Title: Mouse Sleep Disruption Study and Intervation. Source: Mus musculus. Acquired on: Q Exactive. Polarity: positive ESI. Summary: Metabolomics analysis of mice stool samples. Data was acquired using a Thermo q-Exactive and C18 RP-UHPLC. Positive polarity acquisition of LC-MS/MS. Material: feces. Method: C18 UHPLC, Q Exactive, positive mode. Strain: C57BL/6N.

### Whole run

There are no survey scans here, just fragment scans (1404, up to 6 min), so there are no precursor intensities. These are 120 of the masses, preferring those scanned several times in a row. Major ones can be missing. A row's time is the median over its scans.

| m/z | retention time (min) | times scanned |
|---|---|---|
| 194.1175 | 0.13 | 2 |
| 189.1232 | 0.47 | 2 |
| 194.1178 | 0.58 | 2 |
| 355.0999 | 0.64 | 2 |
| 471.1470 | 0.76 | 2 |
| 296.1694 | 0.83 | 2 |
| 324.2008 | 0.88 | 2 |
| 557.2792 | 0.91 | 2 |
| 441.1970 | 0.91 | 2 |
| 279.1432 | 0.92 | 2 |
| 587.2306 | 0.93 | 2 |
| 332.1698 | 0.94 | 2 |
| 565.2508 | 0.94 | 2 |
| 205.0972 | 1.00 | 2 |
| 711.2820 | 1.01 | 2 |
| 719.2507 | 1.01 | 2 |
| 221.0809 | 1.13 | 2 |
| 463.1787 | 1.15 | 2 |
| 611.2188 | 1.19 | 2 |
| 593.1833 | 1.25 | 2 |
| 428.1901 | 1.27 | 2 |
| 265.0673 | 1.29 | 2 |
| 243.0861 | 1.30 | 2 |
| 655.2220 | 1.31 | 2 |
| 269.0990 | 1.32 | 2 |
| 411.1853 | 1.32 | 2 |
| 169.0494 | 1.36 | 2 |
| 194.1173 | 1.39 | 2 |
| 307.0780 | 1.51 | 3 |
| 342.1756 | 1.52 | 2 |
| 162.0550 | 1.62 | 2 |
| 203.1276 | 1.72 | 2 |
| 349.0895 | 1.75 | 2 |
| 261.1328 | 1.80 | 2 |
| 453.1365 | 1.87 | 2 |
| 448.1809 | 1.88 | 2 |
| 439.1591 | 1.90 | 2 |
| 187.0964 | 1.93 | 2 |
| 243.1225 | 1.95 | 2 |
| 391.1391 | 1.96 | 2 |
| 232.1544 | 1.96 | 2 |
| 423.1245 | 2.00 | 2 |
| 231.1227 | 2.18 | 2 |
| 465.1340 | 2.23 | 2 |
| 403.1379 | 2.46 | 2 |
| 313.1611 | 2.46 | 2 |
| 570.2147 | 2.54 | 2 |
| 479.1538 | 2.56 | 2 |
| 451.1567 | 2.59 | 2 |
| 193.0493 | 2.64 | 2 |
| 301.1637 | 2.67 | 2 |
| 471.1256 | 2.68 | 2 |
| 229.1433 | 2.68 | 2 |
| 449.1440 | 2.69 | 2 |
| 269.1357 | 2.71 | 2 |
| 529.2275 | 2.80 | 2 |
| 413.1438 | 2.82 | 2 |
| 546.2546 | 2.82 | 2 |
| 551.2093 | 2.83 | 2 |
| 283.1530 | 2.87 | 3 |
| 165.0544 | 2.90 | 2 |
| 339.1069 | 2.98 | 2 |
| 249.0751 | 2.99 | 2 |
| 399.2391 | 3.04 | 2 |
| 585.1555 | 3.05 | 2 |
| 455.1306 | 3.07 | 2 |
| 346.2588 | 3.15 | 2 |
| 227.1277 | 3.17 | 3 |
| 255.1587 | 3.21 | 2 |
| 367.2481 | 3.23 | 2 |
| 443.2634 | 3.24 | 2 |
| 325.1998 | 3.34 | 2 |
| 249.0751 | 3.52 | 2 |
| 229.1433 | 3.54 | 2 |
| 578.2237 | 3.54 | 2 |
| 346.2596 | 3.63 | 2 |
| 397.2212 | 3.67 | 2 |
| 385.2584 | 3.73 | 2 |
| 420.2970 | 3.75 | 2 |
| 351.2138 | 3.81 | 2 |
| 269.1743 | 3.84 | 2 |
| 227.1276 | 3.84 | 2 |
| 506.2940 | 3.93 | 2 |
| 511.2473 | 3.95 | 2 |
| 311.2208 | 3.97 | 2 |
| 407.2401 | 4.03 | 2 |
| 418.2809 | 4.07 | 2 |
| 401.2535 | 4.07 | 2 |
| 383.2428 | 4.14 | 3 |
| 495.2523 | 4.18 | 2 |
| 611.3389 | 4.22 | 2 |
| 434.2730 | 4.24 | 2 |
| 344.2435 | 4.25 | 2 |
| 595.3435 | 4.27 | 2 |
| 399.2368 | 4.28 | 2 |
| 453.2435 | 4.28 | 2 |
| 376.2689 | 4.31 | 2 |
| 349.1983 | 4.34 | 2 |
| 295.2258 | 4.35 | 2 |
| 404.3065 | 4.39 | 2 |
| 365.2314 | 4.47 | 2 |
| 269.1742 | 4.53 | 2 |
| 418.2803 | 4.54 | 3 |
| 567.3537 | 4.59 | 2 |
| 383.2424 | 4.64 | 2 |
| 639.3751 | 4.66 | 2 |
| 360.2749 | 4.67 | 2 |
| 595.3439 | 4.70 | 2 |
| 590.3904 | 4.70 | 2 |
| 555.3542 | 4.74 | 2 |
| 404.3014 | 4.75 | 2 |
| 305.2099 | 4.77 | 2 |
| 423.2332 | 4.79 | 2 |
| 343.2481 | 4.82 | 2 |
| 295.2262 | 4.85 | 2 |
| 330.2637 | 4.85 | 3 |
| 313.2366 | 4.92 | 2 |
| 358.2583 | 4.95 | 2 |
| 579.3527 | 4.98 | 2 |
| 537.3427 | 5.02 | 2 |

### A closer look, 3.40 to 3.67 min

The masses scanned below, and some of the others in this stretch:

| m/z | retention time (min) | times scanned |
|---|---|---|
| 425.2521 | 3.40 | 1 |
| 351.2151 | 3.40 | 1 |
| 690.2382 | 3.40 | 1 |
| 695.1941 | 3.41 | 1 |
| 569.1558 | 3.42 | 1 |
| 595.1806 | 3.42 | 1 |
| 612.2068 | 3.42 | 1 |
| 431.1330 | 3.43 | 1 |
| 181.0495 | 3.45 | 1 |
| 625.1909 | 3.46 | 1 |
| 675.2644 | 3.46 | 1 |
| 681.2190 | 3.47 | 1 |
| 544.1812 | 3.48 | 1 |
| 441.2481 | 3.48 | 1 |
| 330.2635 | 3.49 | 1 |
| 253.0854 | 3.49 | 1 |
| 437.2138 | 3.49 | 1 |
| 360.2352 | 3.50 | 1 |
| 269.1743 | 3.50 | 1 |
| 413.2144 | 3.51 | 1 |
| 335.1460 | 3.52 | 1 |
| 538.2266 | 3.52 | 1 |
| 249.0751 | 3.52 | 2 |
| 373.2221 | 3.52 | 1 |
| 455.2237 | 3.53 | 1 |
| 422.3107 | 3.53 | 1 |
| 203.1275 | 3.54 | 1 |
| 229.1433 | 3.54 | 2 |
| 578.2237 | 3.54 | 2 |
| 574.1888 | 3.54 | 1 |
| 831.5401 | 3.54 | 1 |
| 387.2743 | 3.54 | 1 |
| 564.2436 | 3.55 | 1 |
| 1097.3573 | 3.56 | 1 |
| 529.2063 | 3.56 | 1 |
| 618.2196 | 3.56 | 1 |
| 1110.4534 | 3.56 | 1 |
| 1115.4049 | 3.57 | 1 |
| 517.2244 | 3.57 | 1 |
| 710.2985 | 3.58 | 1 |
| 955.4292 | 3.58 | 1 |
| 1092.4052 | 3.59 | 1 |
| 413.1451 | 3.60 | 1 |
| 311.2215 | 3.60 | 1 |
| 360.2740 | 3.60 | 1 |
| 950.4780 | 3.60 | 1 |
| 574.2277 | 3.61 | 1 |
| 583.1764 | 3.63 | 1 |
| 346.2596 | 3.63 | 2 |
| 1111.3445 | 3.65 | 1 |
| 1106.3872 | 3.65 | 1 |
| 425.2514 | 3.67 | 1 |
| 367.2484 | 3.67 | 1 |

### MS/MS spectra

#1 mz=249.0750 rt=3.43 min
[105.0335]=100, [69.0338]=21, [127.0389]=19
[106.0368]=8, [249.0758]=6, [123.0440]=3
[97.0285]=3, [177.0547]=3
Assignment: Composition C13H13O5+; not identified further. (p = 1.00).
Possible structures (probability):
O=C(OC1C2OCC(O2)C2OC21)c1ccccc1 as [M+H]+, p=17%
O=C(OC1COC2C(=O)COC12)c1ccccc1 as [M+H]+, p=14%
O=C(OC1C(O)C2COC(O2)C1O)c1ccccc1 as [M+H-H2O]+, p=5%
O=C(OC1C2COC(O2)C2OC12)c1ccccc1 as [M+H]+ (in silico), p=3%
none of these, p=61%
Peak assignments:
249.0758 = C13H13O5+ precursor
127.0389 = C6H7O3+ (loss of C7H6O2)
105.0335 = C7H5O+ (loss of C6H8O4)
69.0338 = C4H5O+ (loss of C9H8O4)

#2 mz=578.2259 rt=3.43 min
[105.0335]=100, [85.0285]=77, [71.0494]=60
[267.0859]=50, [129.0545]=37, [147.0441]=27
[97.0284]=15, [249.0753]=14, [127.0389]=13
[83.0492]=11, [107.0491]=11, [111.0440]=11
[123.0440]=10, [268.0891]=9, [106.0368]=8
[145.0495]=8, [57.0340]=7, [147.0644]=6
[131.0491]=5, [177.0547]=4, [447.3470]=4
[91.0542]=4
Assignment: Fragments with one fitting formula: 85.0285 C4H5O2+, 83.0492 C5H7O+, 71.0494 C4H7O+, 57.0340 C3H5O+. Candidate ion formulas, none certain: C28H36NO12+, score 0.09. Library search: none.

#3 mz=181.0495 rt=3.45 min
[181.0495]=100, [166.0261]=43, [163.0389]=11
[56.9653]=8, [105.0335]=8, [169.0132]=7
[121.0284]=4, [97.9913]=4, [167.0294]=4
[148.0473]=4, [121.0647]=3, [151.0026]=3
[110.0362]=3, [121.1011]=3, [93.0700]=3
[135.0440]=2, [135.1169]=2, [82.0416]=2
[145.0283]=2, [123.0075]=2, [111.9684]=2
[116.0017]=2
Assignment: Composition C9H9O4+; not identified further. (p = 0.99).
Peak assignments:
181.0495 = C9H9O4+ precursor
166.0261 = C8H6O4+•
163.0389 = C9H7O3+ (loss of H2O)
145.0283 = C9H5O2+ (loss of 2 H2O)
135.0440 = C8H7O2+ (loss of CH2O2)
121.0284 = C7H5O2+ (loss of C2H4O2)
105.0335 = C7H5O+ (loss of C2H4O3)
93.0700 = C7H9+ (loss of C2O4)

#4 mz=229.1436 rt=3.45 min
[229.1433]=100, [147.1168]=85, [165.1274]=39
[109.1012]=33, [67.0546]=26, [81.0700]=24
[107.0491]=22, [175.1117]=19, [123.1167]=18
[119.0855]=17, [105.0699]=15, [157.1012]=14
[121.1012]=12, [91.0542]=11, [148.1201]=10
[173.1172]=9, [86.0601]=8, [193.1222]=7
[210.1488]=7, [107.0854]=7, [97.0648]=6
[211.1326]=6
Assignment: [M+H]+ of C12H20O4. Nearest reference: FA 12:2;O2; the fit is partial. The places of the oxygens and of any double bond are not determined. Class: fatty acid.
Peak assignments:
229.1433 = C12H21O4+ precursor
193.1222 = C12H17O2+ (loss of 2 H2O)
175.1117 = C12H15O+ (loss of 3 H2O)
165.1274 = C11H17O+ (loss of CH2O2 + H2O)
157.1012 = C12H13+
147.1168 = C11H15+
123.1167 = C9H15+ (loss of C3H6O4)
121.1012 = C9H13+ (loss of C3H8O4)
119.0855 = C9H11+
109.1012 = C8H13+ (loss of C4H8O4)
107.0854 = C8H11+ (loss of C4H10O4)
105.0699 = C8H9+
97.0648 = C6H9O+ (loss of C6H12O3)
91.0542 = C7H7+
81.0700 = C6H9+ (loss of C6H12O4)
67.0546 = C5H7+ (loss of C7H14O4)

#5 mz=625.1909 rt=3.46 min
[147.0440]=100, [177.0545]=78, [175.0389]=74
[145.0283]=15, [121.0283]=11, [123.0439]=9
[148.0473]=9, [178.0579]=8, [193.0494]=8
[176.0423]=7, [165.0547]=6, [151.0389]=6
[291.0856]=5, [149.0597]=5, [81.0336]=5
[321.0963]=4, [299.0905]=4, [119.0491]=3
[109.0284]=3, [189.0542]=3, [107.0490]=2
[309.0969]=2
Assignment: Composition C32H33O13+; not identified further. (p = 0.99).
Peak assignments:
321.0963 = C16H17O7+
299.0905 = C17H15O5+
291.0856 = C15H15O6+
193.0494 = C10H9O4+
177.0545 = C10H9O3+
175.0389 = C10H7O3+
165.0547 = C9H9O3+
151.0389 = C8H7O3+
149.0597 = C9H9O2+
147.0440 = C9H7O2+
145.0283 = C9H5O2+
123.0439 = C7H7O2+
121.0283 = C7H5O2+
81.0336 = C5H5O+

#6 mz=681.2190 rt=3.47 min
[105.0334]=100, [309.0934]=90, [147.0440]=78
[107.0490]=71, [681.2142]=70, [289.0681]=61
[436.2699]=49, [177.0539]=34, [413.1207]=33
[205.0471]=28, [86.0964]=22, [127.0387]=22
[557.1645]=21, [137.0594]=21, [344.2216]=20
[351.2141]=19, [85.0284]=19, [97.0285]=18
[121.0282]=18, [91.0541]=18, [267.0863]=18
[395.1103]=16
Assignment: Fragments with one fitting formula: 97.0285 C5H5O2+, 91.0541 C7H7+, 86.0964 C5H12N+, 85.0284 C4H5O2+. No confident formula. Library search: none.

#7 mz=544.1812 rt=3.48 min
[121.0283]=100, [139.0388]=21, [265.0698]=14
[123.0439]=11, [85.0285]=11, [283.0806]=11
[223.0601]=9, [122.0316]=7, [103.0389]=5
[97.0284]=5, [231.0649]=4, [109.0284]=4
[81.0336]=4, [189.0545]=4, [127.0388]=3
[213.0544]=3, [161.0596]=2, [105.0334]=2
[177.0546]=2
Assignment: Ion C27H30NO11+, likely [M+NH4]+ of C27H26O11; structure open. (p = 0.99).
Peak assignments:
283.0806 = C13H15O7+
265.0698 = C13H13O6+
231.0649 = C13H11O4+
223.0601 = C11H11O5+
139.0388 = C7H7O3+
123.0439 = C7H7O2+
121.0283 = C7H5O2+
109.0284 = C6H5O2+
103.0389 = C4H7O3+
97.0284 = C5H5O2+
85.0285 = C4H5O2+
81.0336 = C5H5O+

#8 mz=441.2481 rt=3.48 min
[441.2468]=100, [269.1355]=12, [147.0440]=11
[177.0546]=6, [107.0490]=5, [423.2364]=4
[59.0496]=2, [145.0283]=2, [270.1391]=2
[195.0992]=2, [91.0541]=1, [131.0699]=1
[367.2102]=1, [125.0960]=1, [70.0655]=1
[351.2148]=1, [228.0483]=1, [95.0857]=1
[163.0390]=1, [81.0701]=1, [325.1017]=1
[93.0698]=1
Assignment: Neutral losses: H2O to 423.2364. Fragments with one fitting formula: 95.0857 C7H11+, 93.0698 C7H9+, 91.0541 C7H7+, 81.0701 C6H9+, 70.0655 C4H8N+, 59.0496 C3H7O+. No confident formula. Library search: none.

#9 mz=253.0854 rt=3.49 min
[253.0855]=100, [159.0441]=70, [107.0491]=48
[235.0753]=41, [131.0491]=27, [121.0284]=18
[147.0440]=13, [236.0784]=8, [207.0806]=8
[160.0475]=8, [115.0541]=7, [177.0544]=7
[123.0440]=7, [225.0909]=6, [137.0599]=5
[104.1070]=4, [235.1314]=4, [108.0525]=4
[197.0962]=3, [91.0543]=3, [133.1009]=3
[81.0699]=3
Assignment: Ion C16H13O3+, likely [M+H]+ of C16H12O3; structure open. (p = 0.94).
Possible structures for C16H12O3 [M+H]+ (probability):
3-[(4-hydroxyphenyl)methylidene]chromen-4-one, O=C1C(=Cc2ccc(O)cc2)COc2ccccc21, p=10%
none of these, p=90%
Peak assignments:
253.0855 = C16H13O3+ precursor
235.0753 = C16H11O2+ (loss of H2O)
225.0909 = C15H13O2+ (loss of CO)
207.0806 = C15H11O+ (loss of CH2O2)
197.0962 = C14H13O+ (loss of C2O2)
177.0544 = C10H9O3+ (loss of C6H4)
159.0441 = C10H7O2+ (loss of C6H6O)
147.0440 = C9H7O2+ (loss of C7H6O)
137.0599 = C8H9O2+ (loss of C8H4O)
131.0491 = C9H7O+ (loss of C7H6O2)
123.0440 = C7H7O2+ (loss of C9H6O)
121.0284 = C7H5O2+ (loss of C9H8O)
115.0541 = C9H7+ (loss of C7H6O3)
107.0491 = C7H7O+ (loss of C9H6O2)

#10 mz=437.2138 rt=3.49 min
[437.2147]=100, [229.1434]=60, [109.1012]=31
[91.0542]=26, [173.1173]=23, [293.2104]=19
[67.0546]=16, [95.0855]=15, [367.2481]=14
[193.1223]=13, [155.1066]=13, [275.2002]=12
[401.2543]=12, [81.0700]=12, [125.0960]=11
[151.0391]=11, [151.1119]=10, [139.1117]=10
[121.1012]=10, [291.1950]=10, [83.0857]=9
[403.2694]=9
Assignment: Fragments with one fitting formula: 151.1119 C10H15O+, 121.1012 C9H13+, 109.1012 C8H13+, 95.0855 C7H11+, 91.0542 C7H7+, 83.0857 C6H11+, 81.0700 C6H9+, 67.0546 C5H7+. Candidate ion formulas, none certain: C21H34NaO8+, score 0.19. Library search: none.

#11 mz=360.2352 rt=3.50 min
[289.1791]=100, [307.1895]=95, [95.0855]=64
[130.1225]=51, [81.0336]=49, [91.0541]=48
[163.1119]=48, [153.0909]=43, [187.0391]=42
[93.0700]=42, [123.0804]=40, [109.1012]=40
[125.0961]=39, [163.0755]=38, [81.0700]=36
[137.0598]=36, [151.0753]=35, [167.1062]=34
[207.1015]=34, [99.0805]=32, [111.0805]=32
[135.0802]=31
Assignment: Fragments with one fitting formula: 163.1119 C11H15O+, 111.0805 C7H11O+, 109.1012 C8H13+, 99.0805 C6H11O+, 95.0855 C7H11+, 93.0700 C7H9+, 91.0541 C7H7+, 81.0700 C6H9+, 81.0336 C5H5O+. No confident formula. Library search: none.

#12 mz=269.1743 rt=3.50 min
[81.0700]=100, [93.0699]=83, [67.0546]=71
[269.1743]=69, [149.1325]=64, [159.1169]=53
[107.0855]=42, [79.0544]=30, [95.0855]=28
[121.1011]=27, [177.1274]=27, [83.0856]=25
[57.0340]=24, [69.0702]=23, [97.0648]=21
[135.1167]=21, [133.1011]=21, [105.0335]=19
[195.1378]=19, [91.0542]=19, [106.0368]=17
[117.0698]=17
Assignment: Composition C15H25O4+; not identified further. (p = 1.00).
Peak assignments:
269.1743 = C15H25O4+ precursor
195.1378 = C12H19O2+ (loss of C3H6O2)
177.1274 = C12H17O+ (loss of C3H8O3)
159.1169 = C12H15+
149.1325 = C11H17+ (loss of C4H8O4)
135.1167 = C10H15+ (loss of C5H10O4)
133.1011 = C10H13+ (loss of C5H12O4)
121.1011 = C9H13+ (loss of C6H12O4)
117.0698 = C9H9+
107.0855 = C8H11+ (loss of C7H14O4)
105.0335 = C7H5O+
97.0648 = C6H9O+ (loss of C9H16O3)
95.0855 = C7H11+ (loss of C8H14O4)
93.0699 = C7H9+ (loss of C8H16O4)
91.0542 = C7H7+ (loss of C8H18O4)
83.0856 = C6H11+ (loss of C9H14O4)
81.0700 = C6H9+ (loss of C9H16O4)
79.0544 = C6H7+ (loss of C9H18O4)
69.0702 = C5H9+
67.0546 = C5H7+
57.0340 = C3H5O+

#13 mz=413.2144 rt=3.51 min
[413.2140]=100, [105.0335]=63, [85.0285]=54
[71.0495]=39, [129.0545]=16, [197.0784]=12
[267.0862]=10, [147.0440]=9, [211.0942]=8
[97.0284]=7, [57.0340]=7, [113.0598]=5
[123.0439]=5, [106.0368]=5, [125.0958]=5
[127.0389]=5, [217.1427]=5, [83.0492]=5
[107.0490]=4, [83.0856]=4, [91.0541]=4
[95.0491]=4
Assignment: Fragments with one fitting formula: 113.0598 C6H9O2+, 91.0541 C7H7+, 85.0285 C4H5O2+, 83.0856 C6H11+, 83.0492 C5H7O+, 71.0495 C4H7O+, 57.0340 C3H5O+. Candidate ion formulas, none certain: C19H34NaO8+, score 0.15. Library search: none.

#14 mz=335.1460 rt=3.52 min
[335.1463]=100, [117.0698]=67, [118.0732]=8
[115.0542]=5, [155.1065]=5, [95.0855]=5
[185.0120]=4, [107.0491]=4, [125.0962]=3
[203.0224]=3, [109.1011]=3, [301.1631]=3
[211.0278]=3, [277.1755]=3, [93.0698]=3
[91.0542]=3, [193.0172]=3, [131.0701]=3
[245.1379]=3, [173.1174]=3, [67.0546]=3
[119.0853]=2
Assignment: Fragments with one fitting formula: 125.0962 C8H13O+, 117.0698 C9H9+, 115.0542 C9H7+, 95.0855 C7H11+. No confident formula. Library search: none.

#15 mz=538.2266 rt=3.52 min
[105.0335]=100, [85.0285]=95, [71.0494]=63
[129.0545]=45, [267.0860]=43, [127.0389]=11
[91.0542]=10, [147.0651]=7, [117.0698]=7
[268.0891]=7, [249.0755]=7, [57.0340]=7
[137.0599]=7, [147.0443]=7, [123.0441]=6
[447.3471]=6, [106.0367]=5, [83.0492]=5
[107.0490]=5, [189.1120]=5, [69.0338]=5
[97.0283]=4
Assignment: Ion C26H36NO11+, likely [M+NH4]+ of C26H32O11; structure open. (p = 0.97).
Peak assignments:
267.0860 = C13H15O6+
249.0755 = C13H13O5+
189.1120 = C9H17O4+
147.0651 = C6H11O4+
147.0443 = C9H7O2+
137.0599 = C8H9O2+
129.0545 = C6H9O3+
127.0389 = C6H7O3+
123.0441 = C7H7O2+
117.0698 = C9H9+
107.0490 = C7H7O+
105.0335 = C7H5O+
97.0283 = C5H5O2+
91.0542 = C7H7+
85.0285 = C4H5O2+
83.0492 = C5H7O+
71.0494 = C4H7O+
69.0338 = C4H5O+
57.0340 = C3H5O+

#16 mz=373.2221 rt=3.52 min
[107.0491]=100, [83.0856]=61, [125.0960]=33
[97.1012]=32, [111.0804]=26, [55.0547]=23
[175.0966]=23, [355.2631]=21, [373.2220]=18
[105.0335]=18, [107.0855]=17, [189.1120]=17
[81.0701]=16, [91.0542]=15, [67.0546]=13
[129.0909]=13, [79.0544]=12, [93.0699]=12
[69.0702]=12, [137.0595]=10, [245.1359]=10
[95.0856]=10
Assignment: Ion formula probably C19H33O7+. (p = 0.59).
Peak assignments:
373.2220 = C19H33O7+ precursor
189.1120 = C9H17O4+ (loss of C10H16O3)
175.0966 = C8H15O4+ (loss of C11H18O3)
137.0595 = C8H9O2+
129.0909 = C7H13O2+
125.0960 = C8H13O+
111.0804 = C7H11O+
107.0855 = C8H11+
107.0491 = C7H7O+
105.0335 = C7H5O+
97.1012 = C7H13+
95.0856 = C7H11+
93.0699 = C7H9+
91.0542 = C7H7+
83.0856 = C6H11+
81.0701 = C6H9+
79.0544 = C6H7+
69.0702 = C5H9+
67.0546 = C5H7+
55.0547 = C4H7+

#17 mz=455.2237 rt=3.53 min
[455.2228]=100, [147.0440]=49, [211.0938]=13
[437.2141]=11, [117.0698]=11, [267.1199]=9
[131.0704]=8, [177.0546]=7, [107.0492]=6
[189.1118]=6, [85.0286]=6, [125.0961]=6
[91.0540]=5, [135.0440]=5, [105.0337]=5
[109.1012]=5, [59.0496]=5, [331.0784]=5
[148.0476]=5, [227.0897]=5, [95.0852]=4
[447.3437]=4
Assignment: Neutral losses: H2O to 437.2141. Fragments with one fitting formula: 131.0704 C6H11O3+, 117.0698 C9H9+, 109.1012 C8H13+, 107.0492 C7H7O+, 95.0852 C7H11+, 91.0540 C7H7+, 85.0286 C4H5O2+, 59.0496 C3H7O+. Candidate ion formulas, none certain: C21H36NaO9+, score 0.17. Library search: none.

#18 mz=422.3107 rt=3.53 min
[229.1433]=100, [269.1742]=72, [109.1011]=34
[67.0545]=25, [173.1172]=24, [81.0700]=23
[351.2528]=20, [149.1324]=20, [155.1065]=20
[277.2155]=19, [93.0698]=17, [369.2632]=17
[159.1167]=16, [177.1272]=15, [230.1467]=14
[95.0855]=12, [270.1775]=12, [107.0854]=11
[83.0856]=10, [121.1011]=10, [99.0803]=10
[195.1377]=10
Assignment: Likely the lipid MG 18:1;O3 (C21H40O7, [M+NH4]+). (p = 0.73).
Peak assignments:
369.2632 = C21H37O5+ (loss of 2 H2O + NH3)
351.2528 = C21H35O4+
277.2155 = C18H29O2+
229.1433 = C12H21O4+
195.1377 = C12H19O2+
177.1272 = C12H17O+
173.1172 = C9H17O3+
159.1167 = C12H15+
155.1065 = C9H15O2+
149.1324 = C11H17+
121.1011 = C9H13+
109.1011 = C8H13+
107.0854 = C8H11+
99.0803 = C6H11O+
95.0855 = C7H11+
93.0698 = C7H9+
83.0856 = C6H11+
81.0700 = C6H9+
67.0545 = C5H7+

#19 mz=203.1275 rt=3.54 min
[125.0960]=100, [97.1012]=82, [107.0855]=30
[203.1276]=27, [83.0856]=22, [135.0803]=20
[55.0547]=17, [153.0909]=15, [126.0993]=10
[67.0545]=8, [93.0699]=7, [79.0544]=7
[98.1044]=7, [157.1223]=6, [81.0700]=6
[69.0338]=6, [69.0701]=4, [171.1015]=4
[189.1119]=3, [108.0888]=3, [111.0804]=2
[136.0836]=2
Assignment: Tentatively COC(=O)CCCCCCCC(=O)O (C10H18O4, [M+H]+). (p = 0.66).
Possible structures for C10H18O4 [M+H]+ (probability):
COC(=O)CCCCCCCC(=O)O, p=66%
Sebacic acid, O=C(O)CCCCCCCCC(=O)O, p=9%
none of these, p=25%
Peak assignments:
203.1276 = C10H19O4+ precursor
157.1223 = C9H17O2+ (loss of CH2O2)
153.0909 = C9H13O2+
135.0803 = C9H11O+
125.0960 = C8H13O+ (loss of C2H6O3)
107.0855 = C8H11+
97.1012 = C7H13+ (loss of C3H6O4)
93.0699 = C7H9+
83.0856 = C6H11+ (loss of C4H8O4)
81.0700 = C6H9+ (loss of C4H10O4)
79.0544 = C6H7+
69.0338 = C4H5O+ (loss of C6H14O3)
67.0545 = C5H7+ (loss of C5H12O4)
55.0547 = C4H7+ (loss of C6H12O4)

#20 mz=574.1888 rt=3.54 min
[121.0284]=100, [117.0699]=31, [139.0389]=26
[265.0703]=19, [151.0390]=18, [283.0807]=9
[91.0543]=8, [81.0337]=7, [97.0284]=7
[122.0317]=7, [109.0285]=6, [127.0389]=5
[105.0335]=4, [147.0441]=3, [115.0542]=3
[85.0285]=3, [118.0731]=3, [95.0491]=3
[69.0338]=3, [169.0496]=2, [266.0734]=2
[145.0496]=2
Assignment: Ion C28H32NO12+, likely [M+NH4]+ of C28H28O12; structure open. (p = 0.94).
Peak assignments:
283.0807 = C13H15O7+
265.0703 = C13H13O6+
151.0390 = C8H7O3+
139.0389 = C7H7O3+
127.0389 = C6H7O3+
121.0284 = C7H5O2+
117.0699 = C9H9+
109.0285 = C6H5O2+
97.0284 = C5H5O2+
91.0543 = C7H7+
81.0337 = C5H5O+

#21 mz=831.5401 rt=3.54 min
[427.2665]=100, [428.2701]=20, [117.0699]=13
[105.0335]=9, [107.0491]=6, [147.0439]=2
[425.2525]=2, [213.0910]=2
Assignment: Elutes with scan 18, and the two masses fit one molecule, C21H40O7, as [M+NH4]+ there and [2M+Na]+ here. A weak lead: MG 18:1;O3, C21H40O7, [2M+Na]+. Another ion of the same compound would help confirm this. (p = 0.56).
Peak assignments:
117.0699 = C9H9+
107.0491 = C7H7O+
105.0335 = C7H5O+

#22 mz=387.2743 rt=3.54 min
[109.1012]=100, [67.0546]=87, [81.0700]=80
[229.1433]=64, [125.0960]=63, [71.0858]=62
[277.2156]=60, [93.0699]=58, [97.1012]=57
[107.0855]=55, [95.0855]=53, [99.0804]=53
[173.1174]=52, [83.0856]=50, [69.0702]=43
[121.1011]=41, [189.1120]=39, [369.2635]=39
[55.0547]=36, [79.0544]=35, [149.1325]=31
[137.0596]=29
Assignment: Comes out with scan 18, and the two masses fit one molecule, C21H40O7, as [M+NH4]+ there and [M+H-H2O]+ here. So this ion is probably C21H39O6+.
Peak assignments:
369.2635 = C21H37O5+ (loss of H2O)
277.2156 = C18H29O2+
229.1433 = C12H21O4+ (loss of C9H18O2)
189.1120 = C9H17O4+ (loss of C12H22O2)
173.1174 = C9H17O3+
149.1325 = C11H17+
137.0596 = C8H9O2+
125.0960 = C8H13O+
121.1011 = C9H13+
109.1012 = C8H13+
107.0855 = C8H11+
99.0804 = C6H11O+
97.1012 = C7H13+
95.0855 = C7H11+
93.0699 = C7H9+
83.0856 = C6H11+
81.0700 = C6H9+
79.0544 = C6H7+
71.0858 = C5H11+
69.0702 = C5H9+
67.0546 = C5H7+
55.0547 = C4H7+

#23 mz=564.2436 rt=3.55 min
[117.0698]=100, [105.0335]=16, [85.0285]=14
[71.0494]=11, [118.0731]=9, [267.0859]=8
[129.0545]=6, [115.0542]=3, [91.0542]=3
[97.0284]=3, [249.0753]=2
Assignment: [M+NH4]+ of C28H34O11; a weak lead is CC1OC(OCC2OC(OCC=Cc3ccccc3)C(O)C(O)C2OC(=O)c2ccccc2)C(O)C(O)C1O or something close to it. (p = 0.52). Likely class: Fatty Acyls.
Possible structures for C28H34O11 [M+NH4]+ (probability):
CC1OC(OCC2OC(OCC=Cc3ccccc3)C(O)C(O)C2OC(=O)c2ccccc2)C(O)C(O)C1O, p=24%
none of these, p=76%
Peak assignments:
267.0859 = C13H15O6+
129.0545 = C6H9O3+
117.0698 = C9H9+
105.0335 = C7H5O+
85.0285 = C4H5O2+
71.0494 = C4H7O+

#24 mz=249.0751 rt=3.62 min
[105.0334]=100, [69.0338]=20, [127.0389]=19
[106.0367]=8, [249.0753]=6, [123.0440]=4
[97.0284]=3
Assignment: Composition C13H13O5+; not identified further. (p = 1.00).
Possible structures (probability):
O=C(OC1C2OCC(O2)C2OC21)c1ccccc1 as [M+H]+, p=17%
O=C(OC1COC2C(=O)COC12)c1ccccc1 as [M+H]+, p=14%
O=C(OC1C(O)C2COC(O2)C1O)c1ccccc1 as [M+H-H2O]+, p=5%
O=C(OC1C2COC(O2)C2OC12)c1ccccc1 as [M+H]+ (in silico), p=3%
none of these, p=61%
Peak assignments:
249.0753 = C13H13O5+ precursor
127.0389 = C6H7O3+ (loss of C7H6O2)
123.0440 = C7H7O2+ (loss of C6H6O3)
105.0334 = C7H5O+ (loss of C6H8O4)
69.0338 = C4H5O+ (loss of C9H8O4)

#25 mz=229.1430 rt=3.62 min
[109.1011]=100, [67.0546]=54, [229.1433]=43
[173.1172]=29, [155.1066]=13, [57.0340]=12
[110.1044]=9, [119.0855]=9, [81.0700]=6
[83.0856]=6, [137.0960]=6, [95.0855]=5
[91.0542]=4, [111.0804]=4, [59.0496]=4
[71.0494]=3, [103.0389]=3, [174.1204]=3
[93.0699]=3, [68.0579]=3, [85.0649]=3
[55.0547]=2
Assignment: Ion C12H21O4+, likely [M+H]+ of C12H20O4; structure open. (p = 0.96).
Peak assignments:
229.1433 = C12H21O4+ precursor
173.1172 = C9H17O3+ (loss of C3H4O)
155.1066 = C9H15O2+ (loss of C3H6O2)
137.0960 = C9H13O+ (loss of C3H8O3)
119.0855 = C9H11+
111.0804 = C7H11O+ (loss of C5H10O3)
109.1011 = C8H13+ (loss of C4H8O4)
95.0855 = C7H11+ (loss of C5H10O4)
91.0542 = C7H7+
83.0856 = C6H11+ (loss of C6H10O4)
81.0700 = C6H9+ (loss of C6H12O4)
67.0546 = C5H7+ (loss of C7H14O4)
57.0340 = C3H5O+ (loss of C9H16O3)

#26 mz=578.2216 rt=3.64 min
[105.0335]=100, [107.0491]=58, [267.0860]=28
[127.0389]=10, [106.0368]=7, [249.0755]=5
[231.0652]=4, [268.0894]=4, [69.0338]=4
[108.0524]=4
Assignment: Ion formula probably C28H36NO12+. (p = 0.66).
Peak assignments:
267.0860 = C13H15O6+
249.0755 = C13H13O5+
231.0652 = C13H11O4+
127.0389 = C6H7O3+
107.0491 = C7H7O+
105.0335 = C7H5O+

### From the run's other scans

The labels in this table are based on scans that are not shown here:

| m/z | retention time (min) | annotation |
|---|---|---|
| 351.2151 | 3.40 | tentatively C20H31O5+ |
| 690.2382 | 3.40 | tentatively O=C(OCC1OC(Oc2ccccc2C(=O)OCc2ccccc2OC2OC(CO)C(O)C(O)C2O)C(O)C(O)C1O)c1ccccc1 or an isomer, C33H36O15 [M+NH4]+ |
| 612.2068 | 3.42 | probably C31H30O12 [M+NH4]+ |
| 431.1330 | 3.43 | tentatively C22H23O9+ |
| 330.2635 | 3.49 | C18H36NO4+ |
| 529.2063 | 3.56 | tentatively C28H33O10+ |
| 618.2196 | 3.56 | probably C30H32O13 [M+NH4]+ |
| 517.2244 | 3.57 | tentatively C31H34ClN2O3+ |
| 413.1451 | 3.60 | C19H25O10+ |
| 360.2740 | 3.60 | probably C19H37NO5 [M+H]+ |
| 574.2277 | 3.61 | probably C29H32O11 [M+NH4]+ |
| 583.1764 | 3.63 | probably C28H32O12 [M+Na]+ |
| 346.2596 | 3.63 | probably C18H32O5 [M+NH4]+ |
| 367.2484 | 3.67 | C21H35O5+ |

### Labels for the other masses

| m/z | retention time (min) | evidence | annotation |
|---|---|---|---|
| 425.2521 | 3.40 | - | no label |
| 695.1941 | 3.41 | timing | probably [M+Na]+ of the molecule that gives 690.2382 (C33H36O15) |
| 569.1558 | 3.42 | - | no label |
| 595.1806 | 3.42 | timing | probably [M+H]+ of the molecule that gives 612.2068 (C31H30O12) |
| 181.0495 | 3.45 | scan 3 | C9H9O4+ |
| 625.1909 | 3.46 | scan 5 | C32H33O13+ |
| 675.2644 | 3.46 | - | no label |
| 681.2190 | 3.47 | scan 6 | no label |
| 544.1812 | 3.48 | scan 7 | probably C27H26O11 [M+NH4]+ |
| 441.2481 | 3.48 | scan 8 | no label |
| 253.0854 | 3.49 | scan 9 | probably C16H12O3 [M+H]+ |
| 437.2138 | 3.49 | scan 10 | no label |
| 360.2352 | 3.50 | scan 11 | no label |
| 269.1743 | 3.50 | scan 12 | C15H25O4+ |
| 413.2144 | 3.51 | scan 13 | no label |
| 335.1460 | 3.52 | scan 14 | no label |
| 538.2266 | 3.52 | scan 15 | probably C26H32O11 [M+NH4]+ |
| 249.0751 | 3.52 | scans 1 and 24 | C13H13O5+ |
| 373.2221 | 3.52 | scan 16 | tentatively C19H33O7+ |
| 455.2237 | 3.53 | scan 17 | no label |
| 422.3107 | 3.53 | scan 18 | likely MG 18:1;O3, C21H40O7 [M+NH4]+ |
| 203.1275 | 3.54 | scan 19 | tentatively COC(=O)CCCCCCCC(=O)O, C10H18O4 [M+H]+ |
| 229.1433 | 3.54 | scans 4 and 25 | tentatively FA 12:2;O2 or an isomer, C12H20O4 [M+H]+ |
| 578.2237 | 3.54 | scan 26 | tentatively C28H36NO12+ |
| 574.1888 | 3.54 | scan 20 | probably C28H28O12 [M+NH4]+ |
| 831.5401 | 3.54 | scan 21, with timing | probably [2M+Na]+ of the molecule that gives 422.3107 (likely MG 18:1;O3) |
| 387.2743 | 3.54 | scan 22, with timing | probably [M+H-H2O]+ of the molecule that gives 422.3107 (likely MG 18:1;O3) |
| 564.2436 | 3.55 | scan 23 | tentatively CC1OC(OCC2OC(OCC=Cc3ccccc3)C(O)C(O)C2OC(=O)c2ccccc2)C(O)C(O)C1O or an isomer, C28H34O11 [M+NH4]+ |
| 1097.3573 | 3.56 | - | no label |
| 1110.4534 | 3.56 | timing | probably [2M+NH4]+ of the molecule that gives 564.2436 (C28H34O11) |
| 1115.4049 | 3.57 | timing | probably [2M+Na]+ of the molecule that gives 564.2436 (C28H34O11) |
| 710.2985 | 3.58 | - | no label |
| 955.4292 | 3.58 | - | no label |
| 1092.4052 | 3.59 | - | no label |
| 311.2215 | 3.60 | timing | probably [M+H-H2O]+ of the molecule that gives 346.2596 (C18H32O5) |
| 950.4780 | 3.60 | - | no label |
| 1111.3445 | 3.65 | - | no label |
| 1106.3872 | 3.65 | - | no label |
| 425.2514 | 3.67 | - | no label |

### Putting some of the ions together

- At 3.40 min, 2 masses probably come from one molecule, tentatively O=C(OCC1OC(Oc2ccccc2C(=O)OCc2ccccc2OC2OC(CO)C(O)C(O)C2O)C(O)C(O)C1O)c1ccccc1 or an isomer (C33H36O15): 690.2382 [M+NH4]+ and 695.1941 [M+Na]+.
- At 3.42 min, 2 masses probably come from one molecule, C31H30O12: 612.2068 [M+NH4]+ and 595.1806 [M+H]+.
- At 3.53 min, 3 masses probably come from one molecule, likely MG 18:1;O3 (C21H40O7): 422.3107 [M+NH4]+, 387.2743 [M+H-H2O]+ and 831.5401 [2M+Na]+.
- At 3.55 min, 3 masses probably come from one molecule, tentatively CC1OC(OCC2OC(OCC=Cc3ccccc3)C(O)C(O)C2OC(=O)c2ccccc2)C(O)C(O)C1O or an isomer (C28H34O11): 564.2436 [M+NH4]+, 1115.4049 [2M+Na]+ and 1110.4534 [2M+NH4]+.
- At 3.63 min, 2 masses probably come from one molecule, C18H32O5: 346.2596 [M+NH4]+ and 311.2215 [M+H-H2O]+.